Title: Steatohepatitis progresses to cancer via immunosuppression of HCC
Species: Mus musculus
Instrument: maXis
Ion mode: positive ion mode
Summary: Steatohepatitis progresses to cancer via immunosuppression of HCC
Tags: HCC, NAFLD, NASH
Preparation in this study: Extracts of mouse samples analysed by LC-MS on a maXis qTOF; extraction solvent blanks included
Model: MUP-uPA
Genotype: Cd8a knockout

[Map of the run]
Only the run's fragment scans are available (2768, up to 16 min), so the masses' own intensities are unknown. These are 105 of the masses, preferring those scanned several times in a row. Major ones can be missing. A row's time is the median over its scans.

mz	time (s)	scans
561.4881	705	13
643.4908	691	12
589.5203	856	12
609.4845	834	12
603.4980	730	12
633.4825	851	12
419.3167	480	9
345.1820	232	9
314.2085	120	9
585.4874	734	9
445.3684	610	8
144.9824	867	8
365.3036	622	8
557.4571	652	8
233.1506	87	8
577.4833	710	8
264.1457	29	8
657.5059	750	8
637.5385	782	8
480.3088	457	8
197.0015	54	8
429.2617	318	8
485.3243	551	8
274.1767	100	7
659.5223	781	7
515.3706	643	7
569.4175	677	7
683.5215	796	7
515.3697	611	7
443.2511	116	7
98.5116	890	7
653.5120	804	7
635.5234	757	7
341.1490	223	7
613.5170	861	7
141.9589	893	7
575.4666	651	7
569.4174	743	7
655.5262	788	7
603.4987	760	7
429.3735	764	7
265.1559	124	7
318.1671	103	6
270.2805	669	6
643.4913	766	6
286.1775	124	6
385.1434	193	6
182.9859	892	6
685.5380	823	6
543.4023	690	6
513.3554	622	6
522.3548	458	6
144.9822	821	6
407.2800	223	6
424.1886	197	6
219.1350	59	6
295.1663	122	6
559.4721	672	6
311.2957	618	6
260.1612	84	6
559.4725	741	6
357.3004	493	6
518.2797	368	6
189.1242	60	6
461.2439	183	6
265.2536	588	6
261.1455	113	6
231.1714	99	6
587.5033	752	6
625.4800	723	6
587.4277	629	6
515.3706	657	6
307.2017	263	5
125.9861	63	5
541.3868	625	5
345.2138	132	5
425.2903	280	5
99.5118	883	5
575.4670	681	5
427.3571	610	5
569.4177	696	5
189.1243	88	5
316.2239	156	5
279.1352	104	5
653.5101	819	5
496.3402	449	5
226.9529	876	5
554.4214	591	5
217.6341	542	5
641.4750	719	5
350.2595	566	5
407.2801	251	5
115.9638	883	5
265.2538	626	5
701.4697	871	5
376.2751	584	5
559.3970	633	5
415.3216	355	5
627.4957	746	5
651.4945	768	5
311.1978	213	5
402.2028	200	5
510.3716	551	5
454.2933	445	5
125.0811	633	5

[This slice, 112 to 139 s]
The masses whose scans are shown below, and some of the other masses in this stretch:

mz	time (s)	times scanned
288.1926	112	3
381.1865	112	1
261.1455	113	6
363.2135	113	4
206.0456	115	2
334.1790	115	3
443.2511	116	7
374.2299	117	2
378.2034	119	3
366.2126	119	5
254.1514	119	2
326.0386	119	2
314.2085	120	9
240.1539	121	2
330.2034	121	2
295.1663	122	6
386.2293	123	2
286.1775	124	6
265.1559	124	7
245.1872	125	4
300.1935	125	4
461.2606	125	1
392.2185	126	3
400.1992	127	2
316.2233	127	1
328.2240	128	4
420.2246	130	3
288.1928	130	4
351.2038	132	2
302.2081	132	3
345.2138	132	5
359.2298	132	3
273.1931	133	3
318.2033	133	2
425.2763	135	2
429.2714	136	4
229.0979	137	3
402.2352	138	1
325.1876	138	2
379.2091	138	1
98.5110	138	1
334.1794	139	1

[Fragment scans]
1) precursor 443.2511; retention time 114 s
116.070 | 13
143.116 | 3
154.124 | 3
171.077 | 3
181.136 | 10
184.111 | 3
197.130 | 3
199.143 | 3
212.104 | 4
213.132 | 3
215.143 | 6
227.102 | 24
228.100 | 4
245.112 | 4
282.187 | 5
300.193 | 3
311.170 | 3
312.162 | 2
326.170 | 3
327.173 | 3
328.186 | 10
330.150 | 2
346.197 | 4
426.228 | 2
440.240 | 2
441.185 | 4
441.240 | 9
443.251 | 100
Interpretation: C20H35N4O7+; most likely C20H34N4O7 as [M+H]+. No structure assigned. This scan alone may not settle the call. (p = 0.75).
Peaks: m/z 154.124 C9H16NO+; m/z 171.077 C7H11N2O3+; m/z 181.136 C10H17N2O+; m/z 197.130 C10H17N2O2+; m/z 199.143 C10H19N2O2+; m/z 212.104 C9H14N3O3+; m/z 215.143 C15H19O+; m/z 227.102 C10H15N2O4+; m/z 245.112 C10H17N2O5+; m/z 282.187 C19H24NO+; m/z 300.193 C14H26N3O4+; m/z 311.170 C14H23N4O4+; m/z 312.162 C19H22NO3+; m/z 326.170 C15H24N3O5+; m/z 327.173 C19H23N2O3+; m/z 328.186 C15H26N3O5+; m/z 346.197 C15H28N3O6+; m/z 443.251 C20H35N4O7+ (precursor)

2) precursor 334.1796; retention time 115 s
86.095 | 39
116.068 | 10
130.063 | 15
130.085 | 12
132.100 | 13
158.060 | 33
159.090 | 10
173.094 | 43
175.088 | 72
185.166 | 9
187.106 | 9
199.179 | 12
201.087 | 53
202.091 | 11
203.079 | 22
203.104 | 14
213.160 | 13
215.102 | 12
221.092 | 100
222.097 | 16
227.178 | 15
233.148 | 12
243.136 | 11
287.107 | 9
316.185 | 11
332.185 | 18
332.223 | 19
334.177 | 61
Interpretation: Tentative composition C17H24N3O4+. This scan alone may not settle the call. (p = 0.75).
Peaks: m/z 86.095 C5H12N+; m/z 130.085 C6H12NO2+; m/z 158.060 C10H8NO+; m/z 173.094 C7H13N2O3+; m/z 175.088 C10H11N2O+; m/z 201.087 C8H13N2O4+; m/z 203.104 C8H15N2O4+; m/z 213.160 C11H21N2O2+; m/z 215.102 C9H15N2O4+; m/z 221.092 C11H13N2O3+; m/z 243.136 C11H19N2O4+; m/z 334.177 C17H24N3O4+ (precursor)

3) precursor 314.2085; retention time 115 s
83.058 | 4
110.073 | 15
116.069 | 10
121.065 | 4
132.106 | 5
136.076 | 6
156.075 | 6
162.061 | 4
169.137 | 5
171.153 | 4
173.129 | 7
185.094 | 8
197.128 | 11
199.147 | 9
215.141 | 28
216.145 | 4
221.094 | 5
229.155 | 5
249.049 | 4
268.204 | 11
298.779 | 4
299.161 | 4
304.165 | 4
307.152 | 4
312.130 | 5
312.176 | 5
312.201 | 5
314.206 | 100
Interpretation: Tentative composition C15H28N3O4+.

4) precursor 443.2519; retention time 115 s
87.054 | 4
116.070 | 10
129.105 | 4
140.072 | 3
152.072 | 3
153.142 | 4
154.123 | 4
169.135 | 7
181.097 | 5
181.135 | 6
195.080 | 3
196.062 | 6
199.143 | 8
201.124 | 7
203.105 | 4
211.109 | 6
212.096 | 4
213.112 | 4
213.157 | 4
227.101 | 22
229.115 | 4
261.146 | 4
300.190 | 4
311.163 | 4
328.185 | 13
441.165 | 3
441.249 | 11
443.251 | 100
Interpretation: C20H35N4O7+; most likely C20H34N4O7 as [M+H]+. No structure assigned. This scan alone may not settle the call. (p = 0.75).
Peaks: m/z 116.070 C5H10NO2+; m/z 140.072 C7H10NO2+; m/z 152.072 C8H10NO2+; m/z 154.123 C9H16NO+; m/z 169.135 C9H17N2O+; m/z 181.097 C9H13N2O2+; m/z 181.135 C10H17N2O+; m/z 195.080 C14H11O+; m/z 196.062 C9H10NO4+; m/z 199.143 C10H19N2O2+; m/z 201.124 C9H17N2O3+; m/z 211.109 C10H15N2O3+; m/z 229.115 C5H17N4O6+; m/z 261.146 C11H21N2O5+; m/z 311.163 C15H23N2O5+; m/z 328.185 C15H26N3O5+; m/z 443.251 C20H35N4O7+ (precursor)

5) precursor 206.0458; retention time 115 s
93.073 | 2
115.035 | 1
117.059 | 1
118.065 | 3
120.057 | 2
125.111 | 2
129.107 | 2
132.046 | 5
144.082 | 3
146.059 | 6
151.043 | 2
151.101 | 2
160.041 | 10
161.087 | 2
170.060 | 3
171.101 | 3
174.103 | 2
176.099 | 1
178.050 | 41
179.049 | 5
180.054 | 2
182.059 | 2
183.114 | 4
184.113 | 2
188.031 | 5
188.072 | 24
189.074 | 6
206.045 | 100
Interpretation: Likely xanthurenic acid, O=C(O)c1cc(O)c2cccc(O)c2n1 (C10H7NO4, [M+H]+). (p = 0.70). Class: Quinolines and derivatives.
Peaks: m/z 118.065 C8H8N+; m/z 132.046 C8H6NO+; m/z 160.041 C9H6NO2+; m/z 178.050 C9H8NO3+; m/z 206.045 C10H8NO4+ (precursor)
Ranked candidates for C10H7NO4 [M+H]+: xanthurenic acid, O=C(O)c1cc(O)c2cccc(O)c2n1 (0.70); not listed (0.30)

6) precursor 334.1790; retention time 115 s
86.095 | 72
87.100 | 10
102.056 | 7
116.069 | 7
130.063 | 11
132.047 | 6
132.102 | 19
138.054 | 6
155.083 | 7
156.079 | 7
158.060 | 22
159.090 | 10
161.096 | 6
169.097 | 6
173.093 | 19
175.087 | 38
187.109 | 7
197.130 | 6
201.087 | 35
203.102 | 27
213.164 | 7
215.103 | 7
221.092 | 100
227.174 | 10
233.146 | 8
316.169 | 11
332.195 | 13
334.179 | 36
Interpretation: C17H24N3O4+; most likely C17H23N3O4 as [M+H]+. No structure assigned. This scan alone may not settle the call. (p = 0.72).
Peaks: m/z 102.056 C4H8NO2+; m/z 132.102 C6H14NO2+; m/z 155.083 C7H11N2O2+; m/z 158.060 C10H8NO+; m/z 161.096 C11H13O+; m/z 169.097 C8H13N2O2+; m/z 173.093 C7H13N2O3+; m/z 175.087 C10H11N2O+; m/z 187.109 C8H15N2O3+; m/z 197.130 C10H17N2O2+; m/z 201.087 C8H13N2O4+; m/z 203.102 C8H15N2O4+; m/z 213.164 C16H21+; m/z 215.103 C9H15N2O4+; m/z 221.092 C11H13N2O3+; m/z 316.169 C17H22N3O3+; m/z 334.179 C17H24N3O4+ (precursor)

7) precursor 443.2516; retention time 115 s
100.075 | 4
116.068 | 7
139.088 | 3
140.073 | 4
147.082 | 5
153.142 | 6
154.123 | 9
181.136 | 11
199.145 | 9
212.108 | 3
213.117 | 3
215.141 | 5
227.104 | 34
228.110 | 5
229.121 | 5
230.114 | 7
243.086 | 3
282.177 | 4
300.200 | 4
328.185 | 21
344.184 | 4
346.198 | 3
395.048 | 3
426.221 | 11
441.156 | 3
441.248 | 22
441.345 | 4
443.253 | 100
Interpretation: C20H35N4O7+; most likely C20H34N4O7 as [M+H]+. No structure assigned. This scan alone may not settle the call. (p = 0.77).
Peaks: m/z 139.088 C7H11N2O+; m/z 147.082 C10H11O+; m/z 154.123 C9H16NO+; m/z 199.145 C10H19N2O2+; m/z 212.108 C14H14NO+; m/z 215.141 C10H19N2O3+; m/z 227.104 C10H15N2O4+; m/z 230.114 C9H16N3O4+; m/z 328.185 C15H26N3O5+; m/z 344.184 C15H26N3O6+; m/z 346.198 C15H28N3O6+; m/z 426.221 C20H32N3O7+; m/z 443.253 C20H35N4O7+ (precursor)

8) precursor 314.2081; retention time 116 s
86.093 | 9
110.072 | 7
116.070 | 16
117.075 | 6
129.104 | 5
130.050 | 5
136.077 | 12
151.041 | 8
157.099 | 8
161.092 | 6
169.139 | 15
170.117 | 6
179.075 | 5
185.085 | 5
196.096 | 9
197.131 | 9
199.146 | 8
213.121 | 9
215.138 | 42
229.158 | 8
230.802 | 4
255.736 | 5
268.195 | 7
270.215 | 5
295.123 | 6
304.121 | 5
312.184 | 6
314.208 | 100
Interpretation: Composition C15H28N3O4+; not identified further. This scan alone may not settle the call. (p = 0.97).
Peaks: m/z 110.072 C5H8N3+; m/z 116.070 C5H10NO2+; m/z 130.050 C5H8NO3+; m/z 136.077 C8H10NO+; m/z 151.041 C8H7O3+; m/z 161.092 C6H13N2O3+; m/z 170.117 C9H16NO2+; m/z 196.096 C10H14NO3+; m/z 199.146 C10H19N2O2+; m/z 215.138 C10H19N2O3+; m/z 314.208 C15H28N3O4+ (precursor)

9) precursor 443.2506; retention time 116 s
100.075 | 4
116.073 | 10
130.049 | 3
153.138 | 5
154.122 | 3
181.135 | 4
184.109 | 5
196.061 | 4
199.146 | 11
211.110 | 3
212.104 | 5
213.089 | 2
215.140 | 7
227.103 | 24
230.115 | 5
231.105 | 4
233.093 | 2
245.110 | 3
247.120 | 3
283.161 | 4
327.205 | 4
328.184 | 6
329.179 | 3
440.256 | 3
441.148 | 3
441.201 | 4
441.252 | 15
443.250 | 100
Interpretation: C20H35N4O7+; most likely C20H34N4O7 as [M+H]+. No structure assigned. (p = 0.76).
Peaks: m/z 100.075 C5H10NO+; m/z 153.138 C9H17N2+; m/z 154.122 C9H16NO+; m/z 181.135 C10H17N2O+; m/z 184.109 C8H14N3O2+; m/z 196.061 C9H10NO4+; m/z 199.146 C10H19N2O2+; m/z 212.104 C9H14N3O3+; m/z 213.089 C9H13N2O4+; m/z 215.140 C10H19N2O3+; m/z 227.103 C10H15N2O4+; m/z 230.115 C9H16N3O4+; m/z 233.093 C12H13N2O3+; m/z 245.110 C5H17N4O7+; m/z 247.120 C11H19O6+; m/z 283.161 C9H23N4O6+; m/z 327.205 C15H27N4O4+; m/z 443.250 C20H35N4O7+ (precursor)

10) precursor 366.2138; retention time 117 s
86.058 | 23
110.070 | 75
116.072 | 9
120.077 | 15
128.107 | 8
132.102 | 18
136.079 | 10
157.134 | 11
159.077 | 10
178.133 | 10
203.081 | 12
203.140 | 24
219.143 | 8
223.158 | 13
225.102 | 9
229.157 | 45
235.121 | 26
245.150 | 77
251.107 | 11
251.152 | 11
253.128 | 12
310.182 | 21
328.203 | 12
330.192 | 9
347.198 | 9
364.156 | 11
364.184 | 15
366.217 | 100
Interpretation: Tentative composition C17H28N5O4+. (p = 0.58).
Peaks: m/z 110.070 C5H8N3+; m/z 116.072 C5H10NO2+; m/z 120.077 C3H10N3O2+; m/z 128.107 C7H14NO+; m/z 132.102 C6H14NO2+; m/z 157.134 C8H17N2O+; m/z 159.077 C6H11N2O3+; m/z 203.081 C11H11N2O2+; m/z 203.140 C9H19N2O3+; m/z 225.102 C14H13N2O+; m/z 229.157 C11H21N2O3+; m/z 245.150 C11H21N2O4+; m/z 251.152 C12H19N4O2+; m/z 253.128 C11H17N4O3+; m/z 330.192 C17H24N5O2+; m/z 366.217 C17H28N5O4+ (precursor)
Ranked candidates for C17H27N5O4 [M+H]+: CC(C)CC(NC(=O)C1CCCN1C(=O)C(N)Cc1cnc[nH]1)C(=O)O (0.14); CCC(C)C(N)C(=O)NC(Cc1cnc[nH]1)C(=O)N1CCCC1C(=O)O (0.11); CC(C)CC(NC(=O)C(N)Cc1cnc[nH]1)C(=O)N1CCCC1C(=O)O (0.10); CCC(C)C(NC(=O)C(N)Cc1cnc[nH]1)C(=O)N1CCCC1C(=O)O (0.07); CC(C)CC(N)C(=O)NC(Cc1cnc[nH]1)C(=O)N1CCCC1C(=O)O (0.03); not listed (0.55)

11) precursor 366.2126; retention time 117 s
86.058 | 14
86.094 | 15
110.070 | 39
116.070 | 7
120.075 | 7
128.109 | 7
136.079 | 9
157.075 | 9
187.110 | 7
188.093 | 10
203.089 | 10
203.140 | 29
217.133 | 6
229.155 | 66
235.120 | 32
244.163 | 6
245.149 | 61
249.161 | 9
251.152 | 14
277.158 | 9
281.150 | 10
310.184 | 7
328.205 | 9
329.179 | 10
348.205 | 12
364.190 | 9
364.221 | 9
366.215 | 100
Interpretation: Tentative composition C17H28N5O4+. This scan alone may not settle the call. (p = 0.69).
Peaks: m/z 157.075 C10H9N2+; m/z 203.140 C9H19N2O3+; m/z 217.133 C13H17N2O+; m/z 229.155 C11H21N2O3+; m/z 235.120 C11H15N4O2+; m/z 249.161 C14H21N2O2+; m/z 251.152 C12H19N4O2+; m/z 277.158 C15H21N2O3+; m/z 281.150 C14H21N2O4+; m/z 348.205 C17H26N5O3+; m/z 366.215 C17H28N5O4+ (precursor)
Ranked candidates for C17H27N5O4 [M+H]+: CCC(C)C(NC(=O)C1CCCN1C(=O)C(N)Cc1cnc[nH]1)C(=O)O (0.13); CC(C)CC(NC(=O)C1CCCN1C(=O)C(N)Cc1cnc[nH]1)C(=O)O (0.10); COC(=O)C(NC(=O)C1CCCN1C(=O)C(N)Cc1cnc[nH]1)C(C)C (in silico) (0.03); not listed (0.74)

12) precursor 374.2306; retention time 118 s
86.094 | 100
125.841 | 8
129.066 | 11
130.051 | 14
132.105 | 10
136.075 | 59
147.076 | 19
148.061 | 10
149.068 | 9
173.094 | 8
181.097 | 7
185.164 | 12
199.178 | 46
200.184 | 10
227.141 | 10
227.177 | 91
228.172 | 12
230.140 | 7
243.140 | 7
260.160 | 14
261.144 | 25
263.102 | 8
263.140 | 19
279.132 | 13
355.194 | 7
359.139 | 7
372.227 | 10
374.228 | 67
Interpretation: C17H32N3O6+; most likely C17H31N3O6 as [M+H]+. No structure assigned. This scan alone may not settle the call. (p = 0.93).
Peaks: m/z 129.066 C5H9N2O2+; m/z 130.051 C5H8NO3+; m/z 136.075 C8H10NO+; m/z 147.076 C5H11N2O3+; m/z 148.061 C5H10NO4+; m/z 173.094 C7H13N2O3+; m/z 181.097 C9H13N2O2+; m/z 185.164 C10H21N2O+; m/z 227.141 C11H19N2O3+; m/z 227.177 C12H23N2O2+; m/z 230.140 C11H20NO4+; m/z 243.140 C16H19O2+; m/z 260.160 C11H22N3O4+; m/z 261.144 C11H21N2O5+; m/z 263.140 C14H19N2O3+; m/z 374.228 C17H32N3O6+ (precursor)
Ranked candidates for C17H31N3O6 [M+H]+: Leu-Leu-Glu, CC(C)CC(N)C(=O)NC(CC(C)C)C(=O)NC(CCC(=O)O)C(=O)O (0.08); Ile-Ile-Glu, CCC(C)C(N)C(=O)NC(C(=O)NC(CCC(=O)O)C(=O)O)C(C)CC (0.04); Leu-Ile-Glu, CCC(C)C(NC(=O)C(N)CC(C)C)C(=O)NC(CCC(=O)O)C(=O)O (0.04); Ile-Leu-Glu, CCC(C)C(N)C(=O)NC(CC(C)C)C(=O)NC(CCC(=O)O)C(=O)O (0.03); not listed (0.81)

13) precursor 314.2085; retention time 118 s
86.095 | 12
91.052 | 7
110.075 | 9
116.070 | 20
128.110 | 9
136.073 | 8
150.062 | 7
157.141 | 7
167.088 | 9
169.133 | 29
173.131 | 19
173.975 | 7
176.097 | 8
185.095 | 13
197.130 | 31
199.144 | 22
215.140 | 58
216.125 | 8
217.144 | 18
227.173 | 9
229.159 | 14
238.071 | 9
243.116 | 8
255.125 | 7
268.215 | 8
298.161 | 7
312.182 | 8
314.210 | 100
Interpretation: Composition C15H28N3O4+; not identified further. This scan alone may not settle the call.

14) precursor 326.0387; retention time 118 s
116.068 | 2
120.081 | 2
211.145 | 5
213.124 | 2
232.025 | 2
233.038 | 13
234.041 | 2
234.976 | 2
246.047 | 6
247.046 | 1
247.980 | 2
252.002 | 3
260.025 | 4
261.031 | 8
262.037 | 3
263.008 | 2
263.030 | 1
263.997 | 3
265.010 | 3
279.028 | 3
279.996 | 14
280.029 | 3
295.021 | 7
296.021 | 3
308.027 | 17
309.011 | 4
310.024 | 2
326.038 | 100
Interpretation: Likely Urothion, CSc1c(C(O)CO)sc2nc3nc(N)[nH]c(=O)c3nc12 (C11H11N5O3S2, [M+H]+). (p = 0.75).
Peaks: m/z 120.081 C8H10N+; m/z 252.002 C8H6N5OS2+; m/z 260.025 C10H6N5O2S+; m/z 263.008 C10H7N4OS2+; m/z 279.996 C9H6N5O2S2+; m/z 308.027 C11H10N5O2S2+; m/z 309.011 C11H9N4O3S2+; m/z 326.038 C11H12N5O3S2+ (precursor)
Ranked candidates for C11H11N5O3S2 [M+H]+: Urothion, CSc1c(C(O)CO)sc2nc3nc(N)[nH]c(=O)c3nc12 (0.75); not listed (0.25)

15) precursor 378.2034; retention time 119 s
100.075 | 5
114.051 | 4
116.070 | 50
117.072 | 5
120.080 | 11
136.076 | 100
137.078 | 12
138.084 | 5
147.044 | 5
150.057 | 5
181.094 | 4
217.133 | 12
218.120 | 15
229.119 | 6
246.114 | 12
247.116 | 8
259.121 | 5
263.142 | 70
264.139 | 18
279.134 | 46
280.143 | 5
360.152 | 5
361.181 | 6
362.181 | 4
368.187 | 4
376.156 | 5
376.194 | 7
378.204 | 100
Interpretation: [M+H]+ of C19H27N3O5; a weak lead is Val-Tyr-Pro, CC(C)C(N)C(=O)NC(Cc1ccc(O)cc1)C(=O)N1CCCC1C(=O)O or something close to it. (p = 0.52). Class: Carboxylic acids and derivatives.
Peaks: m/z 116.070 C5H10NO2+; m/z 120.080 C8H10N+; m/z 136.076 C8H10NO+; m/z 147.044 C9H7O2+; m/z 150.057 C8H8NO2+; m/z 217.133 C13H17N2O+; m/z 229.119 C10H17N2O4+; m/z 246.114 C14H16NO3+; m/z 264.139 C18H18NO+; m/z 279.134 C14H19N2O4+; m/z 378.204 C19H28N3O5+ (precursor)
Ranked candidates for C19H27N3O5 [M+H]+: Val-Tyr-Pro, CC(C)C(N)C(=O)NC(Cc1ccc(O)cc1)C(=O)N1CCCC1C(=O)O (0.13); NCCCCC(=O)NC(Cc1ccc(O)cc1)C(=O)N1CCCC1C(=O)O (in silico) (0.11); Tyr-Val-Pro, CC(C)C(NC(=O)C(N)Cc1ccc(O)cc1)C(=O)N1CCCC1C(=O)O (0.07); not listed (0.69)

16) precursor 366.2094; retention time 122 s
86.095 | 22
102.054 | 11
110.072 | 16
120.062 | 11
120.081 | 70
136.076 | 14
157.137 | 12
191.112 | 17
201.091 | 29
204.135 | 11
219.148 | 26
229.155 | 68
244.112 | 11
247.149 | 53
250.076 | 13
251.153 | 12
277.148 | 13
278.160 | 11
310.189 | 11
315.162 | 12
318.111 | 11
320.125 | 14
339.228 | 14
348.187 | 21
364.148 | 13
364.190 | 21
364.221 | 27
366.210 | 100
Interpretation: Fragments with one fitting formula: 120.081 C8H10N+, 102.054 C4H8NO2+. Often a marker: 120.081 (phenylalanine immonium); isomers are possible. Formula: undetermined. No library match.

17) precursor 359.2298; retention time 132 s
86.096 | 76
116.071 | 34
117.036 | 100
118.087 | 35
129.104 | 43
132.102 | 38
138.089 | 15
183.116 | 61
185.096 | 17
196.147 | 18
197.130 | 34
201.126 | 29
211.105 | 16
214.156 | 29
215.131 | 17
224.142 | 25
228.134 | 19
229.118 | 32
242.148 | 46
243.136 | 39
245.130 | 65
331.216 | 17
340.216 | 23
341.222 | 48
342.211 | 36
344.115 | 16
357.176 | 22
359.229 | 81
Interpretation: Tentative composition C16H31N4O5+. (p = 0.58).
Peaks: m/z 86.096 C5H12N+; m/z 116.071 C5H10NO2+; m/z 118.087 C5H12NO2+; m/z 132.102 C6H14NO2+; m/z 138.089 C3H12N3O3+; m/z 183.116 C14H15+; m/z 185.096 C13H13O+; m/z 197.130 C10H17N2O2+; m/z 201.126 C14H17O+; m/z 211.105 C5H15N4O5+; m/z 214.156 C10H20N3O2+; m/z 228.134 C10H18N3O3+; m/z 229.118 C10H17N2O4+; m/z 243.136 C11H19N2O4+; m/z 245.130 C14H17N2O2+; m/z 341.222 C16H29N4O4+; m/z 359.229 C16H31N4O5+ (precursor)
Ranked candidates for C16H30N4O5 [M+H]+: Leu-Asn-Ile, CCC(C)C(NC(=O)C(CC(N)=O)NC(=O)C(N)CC(C)C)C(=O)O (0.14); Val-Gln-Ile, CCC(C)C(NC(=O)C(CCC(N)=O)NC(=O)C(N)C(C)C)C(=O)O (0.05); Leu-Gln-Val, CC(C)CC(N)C(=O)NC(CCC(N)=O)C(=O)NC(C(=O)O)C(C)C (0.04); not listed (0.77)

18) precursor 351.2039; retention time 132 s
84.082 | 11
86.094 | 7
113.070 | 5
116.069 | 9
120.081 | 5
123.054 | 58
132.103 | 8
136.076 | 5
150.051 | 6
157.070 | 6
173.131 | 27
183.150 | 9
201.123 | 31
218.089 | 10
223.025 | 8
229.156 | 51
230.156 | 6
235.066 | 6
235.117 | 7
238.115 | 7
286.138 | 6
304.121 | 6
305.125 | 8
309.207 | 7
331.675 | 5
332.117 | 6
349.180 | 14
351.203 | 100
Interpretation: C17H27N4O4+; most likely C17H26N4O4 as [M+H]+. No structure assigned. (p = 0.88). Class: Carboxylic acids and derivatives. This scan alone may not settle the call.
Peaks: m/z 84.082 C5H10N+; m/z 113.070 C5H9N2O+; m/z 120.081 C8H10N+; m/z 123.054 C6H7N2O+; m/z 132.103 C6H14NO2+; m/z 136.076 C8H10NO+; m/z 150.051 C3H8N3O4+; m/z 183.150 C10H19N2O+; m/z 201.123 C9H17N2O3+; m/z 229.156 C11H21N2O3+; m/z 230.156 C15H20NO+; m/z 351.203 C17H27N4O4+ (precursor)

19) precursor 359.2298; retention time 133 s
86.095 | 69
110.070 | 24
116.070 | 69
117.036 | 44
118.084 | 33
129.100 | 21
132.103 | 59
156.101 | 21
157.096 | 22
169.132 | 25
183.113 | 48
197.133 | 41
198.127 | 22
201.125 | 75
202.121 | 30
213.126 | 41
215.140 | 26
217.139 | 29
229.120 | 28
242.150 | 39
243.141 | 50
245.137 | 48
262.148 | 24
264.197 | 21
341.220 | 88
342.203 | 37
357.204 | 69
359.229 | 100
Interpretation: Tentative composition C16H31N4O5+. (p = 0.71).
Peaks: m/z 132.103 C6H14NO2+; m/z 183.113 C9H15N2O2+; m/z 198.127 C14H16N+; m/z 201.125 C9H17N2O3+; m/z 215.140 C10H19N2O3+; m/z 229.120 C10H17N2O4+; m/z 242.150 C11H20N3O3+; m/z 341.220 C16H29N4O4+; m/z 342.203 C16H28N3O5+; m/z 359.229 C16H31N4O5+ (precursor)
Ranked candidates for C16H30N4O5 [M+H]+: Leu-Asn-Leu, CC(C)CC(N)C(=O)NC(CC(N)=O)C(=O)NC(CC(C)C)C(=O)O (0.14); Leu-Asn-Ile, CCC(C)C(NC(=O)C(CC(N)=O)NC(=O)C(N)CC(C)C)C(=O)O (0.08); Leu-Gln-Val, CC(C)CC(N)C(=O)NC(CCC(N)=O)C(=O)NC(C(=O)O)C(C)C (0.06); not listed (0.72)

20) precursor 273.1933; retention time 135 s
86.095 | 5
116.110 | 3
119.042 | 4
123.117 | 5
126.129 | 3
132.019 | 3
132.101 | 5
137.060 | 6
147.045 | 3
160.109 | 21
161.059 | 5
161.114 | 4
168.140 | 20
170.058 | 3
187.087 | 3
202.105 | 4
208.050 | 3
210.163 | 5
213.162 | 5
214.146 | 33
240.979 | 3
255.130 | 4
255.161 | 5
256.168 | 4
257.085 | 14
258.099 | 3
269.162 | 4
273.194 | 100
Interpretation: C12H25N4O3+; most likely C12H24N4O3 as [M+H]+. No structure assigned. (p = 0.93). Class: Carboxylic acids and derivatives. This scan alone may not settle the call.
Peaks: m/z 123.117 C9H15+; m/z 126.129 C8H16N+; m/z 137.060 C8H9O2+; m/z 147.045 C9H7O2+; m/z 160.109 C6H14N3O2+; m/z 213.162 C11H21N2O2+; m/z 214.146 C11H20NO3+; m/z 256.168 C12H22N3O3+; m/z 273.194 C12H25N4O3+ (precursor)
Ranked candidates for C12H24N4O3 [M+H]+: CCC(C)C(NC(=O)CCCCNC(=N)N)C(=O)O (in silico) (0.11); CC(C)CC(NC(=O)CCCCNC(=N)N)C(=O)O (in silico) (0.07); not listed (0.82)

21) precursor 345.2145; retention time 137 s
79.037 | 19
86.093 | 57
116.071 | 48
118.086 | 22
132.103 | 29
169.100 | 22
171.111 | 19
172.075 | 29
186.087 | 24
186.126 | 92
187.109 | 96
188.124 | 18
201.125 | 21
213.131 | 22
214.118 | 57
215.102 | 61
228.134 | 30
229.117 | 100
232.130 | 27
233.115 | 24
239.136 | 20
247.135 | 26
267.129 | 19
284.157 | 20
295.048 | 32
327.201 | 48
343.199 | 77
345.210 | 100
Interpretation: Fragments with one fitting formula: 132.103 C6H14NO2+, 118.086 C5H12NO2+, 116.071 C5H10NO2+. Candidate ion formulas, none certain: C15H29N4O5+ 0.28. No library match.

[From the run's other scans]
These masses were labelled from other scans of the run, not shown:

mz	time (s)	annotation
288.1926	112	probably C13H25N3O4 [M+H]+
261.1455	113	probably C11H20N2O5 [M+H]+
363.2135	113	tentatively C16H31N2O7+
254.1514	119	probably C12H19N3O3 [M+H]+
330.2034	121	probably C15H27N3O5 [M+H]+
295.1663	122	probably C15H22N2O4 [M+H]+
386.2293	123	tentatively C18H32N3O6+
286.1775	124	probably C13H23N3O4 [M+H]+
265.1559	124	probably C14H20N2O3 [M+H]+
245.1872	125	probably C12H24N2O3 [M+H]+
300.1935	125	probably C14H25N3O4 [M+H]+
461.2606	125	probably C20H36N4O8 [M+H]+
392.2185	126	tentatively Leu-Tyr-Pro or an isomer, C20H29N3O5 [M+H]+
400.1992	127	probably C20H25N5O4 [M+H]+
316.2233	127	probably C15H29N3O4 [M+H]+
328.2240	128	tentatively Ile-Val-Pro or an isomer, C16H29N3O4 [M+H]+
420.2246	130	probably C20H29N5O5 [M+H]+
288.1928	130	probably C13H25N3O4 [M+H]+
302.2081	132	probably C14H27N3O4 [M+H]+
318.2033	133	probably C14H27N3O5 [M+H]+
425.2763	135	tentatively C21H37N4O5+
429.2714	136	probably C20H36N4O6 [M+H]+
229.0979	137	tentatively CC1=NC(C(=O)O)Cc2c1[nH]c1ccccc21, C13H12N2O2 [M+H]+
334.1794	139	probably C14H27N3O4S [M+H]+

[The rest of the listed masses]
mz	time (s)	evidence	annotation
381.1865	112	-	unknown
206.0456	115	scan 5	likely xanthurenic acid, C10H7NO4 [M+H]+
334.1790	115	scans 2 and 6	probably C17H23N3O4 [M+H]+
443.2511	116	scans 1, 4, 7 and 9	probably C20H34N4O7 [M+H]+
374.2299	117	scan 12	probably C17H31N3O6 [M+H]+
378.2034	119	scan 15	tentatively Val-Tyr-Pro or an isomer, C19H27N3O5 [M+H]+
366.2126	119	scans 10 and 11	tentatively C17H28N5O4+
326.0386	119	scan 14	likely Urothion, C11H11N5O3S2 [M+H]+
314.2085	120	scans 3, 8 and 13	tentatively C15H28N3O4+
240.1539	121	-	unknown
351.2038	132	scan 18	probably C17H26N4O4 [M+H]+
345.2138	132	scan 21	unknown
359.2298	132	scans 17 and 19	tentatively C16H31N4O5+
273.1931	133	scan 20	probably C12H24N4O3 [M+H]+
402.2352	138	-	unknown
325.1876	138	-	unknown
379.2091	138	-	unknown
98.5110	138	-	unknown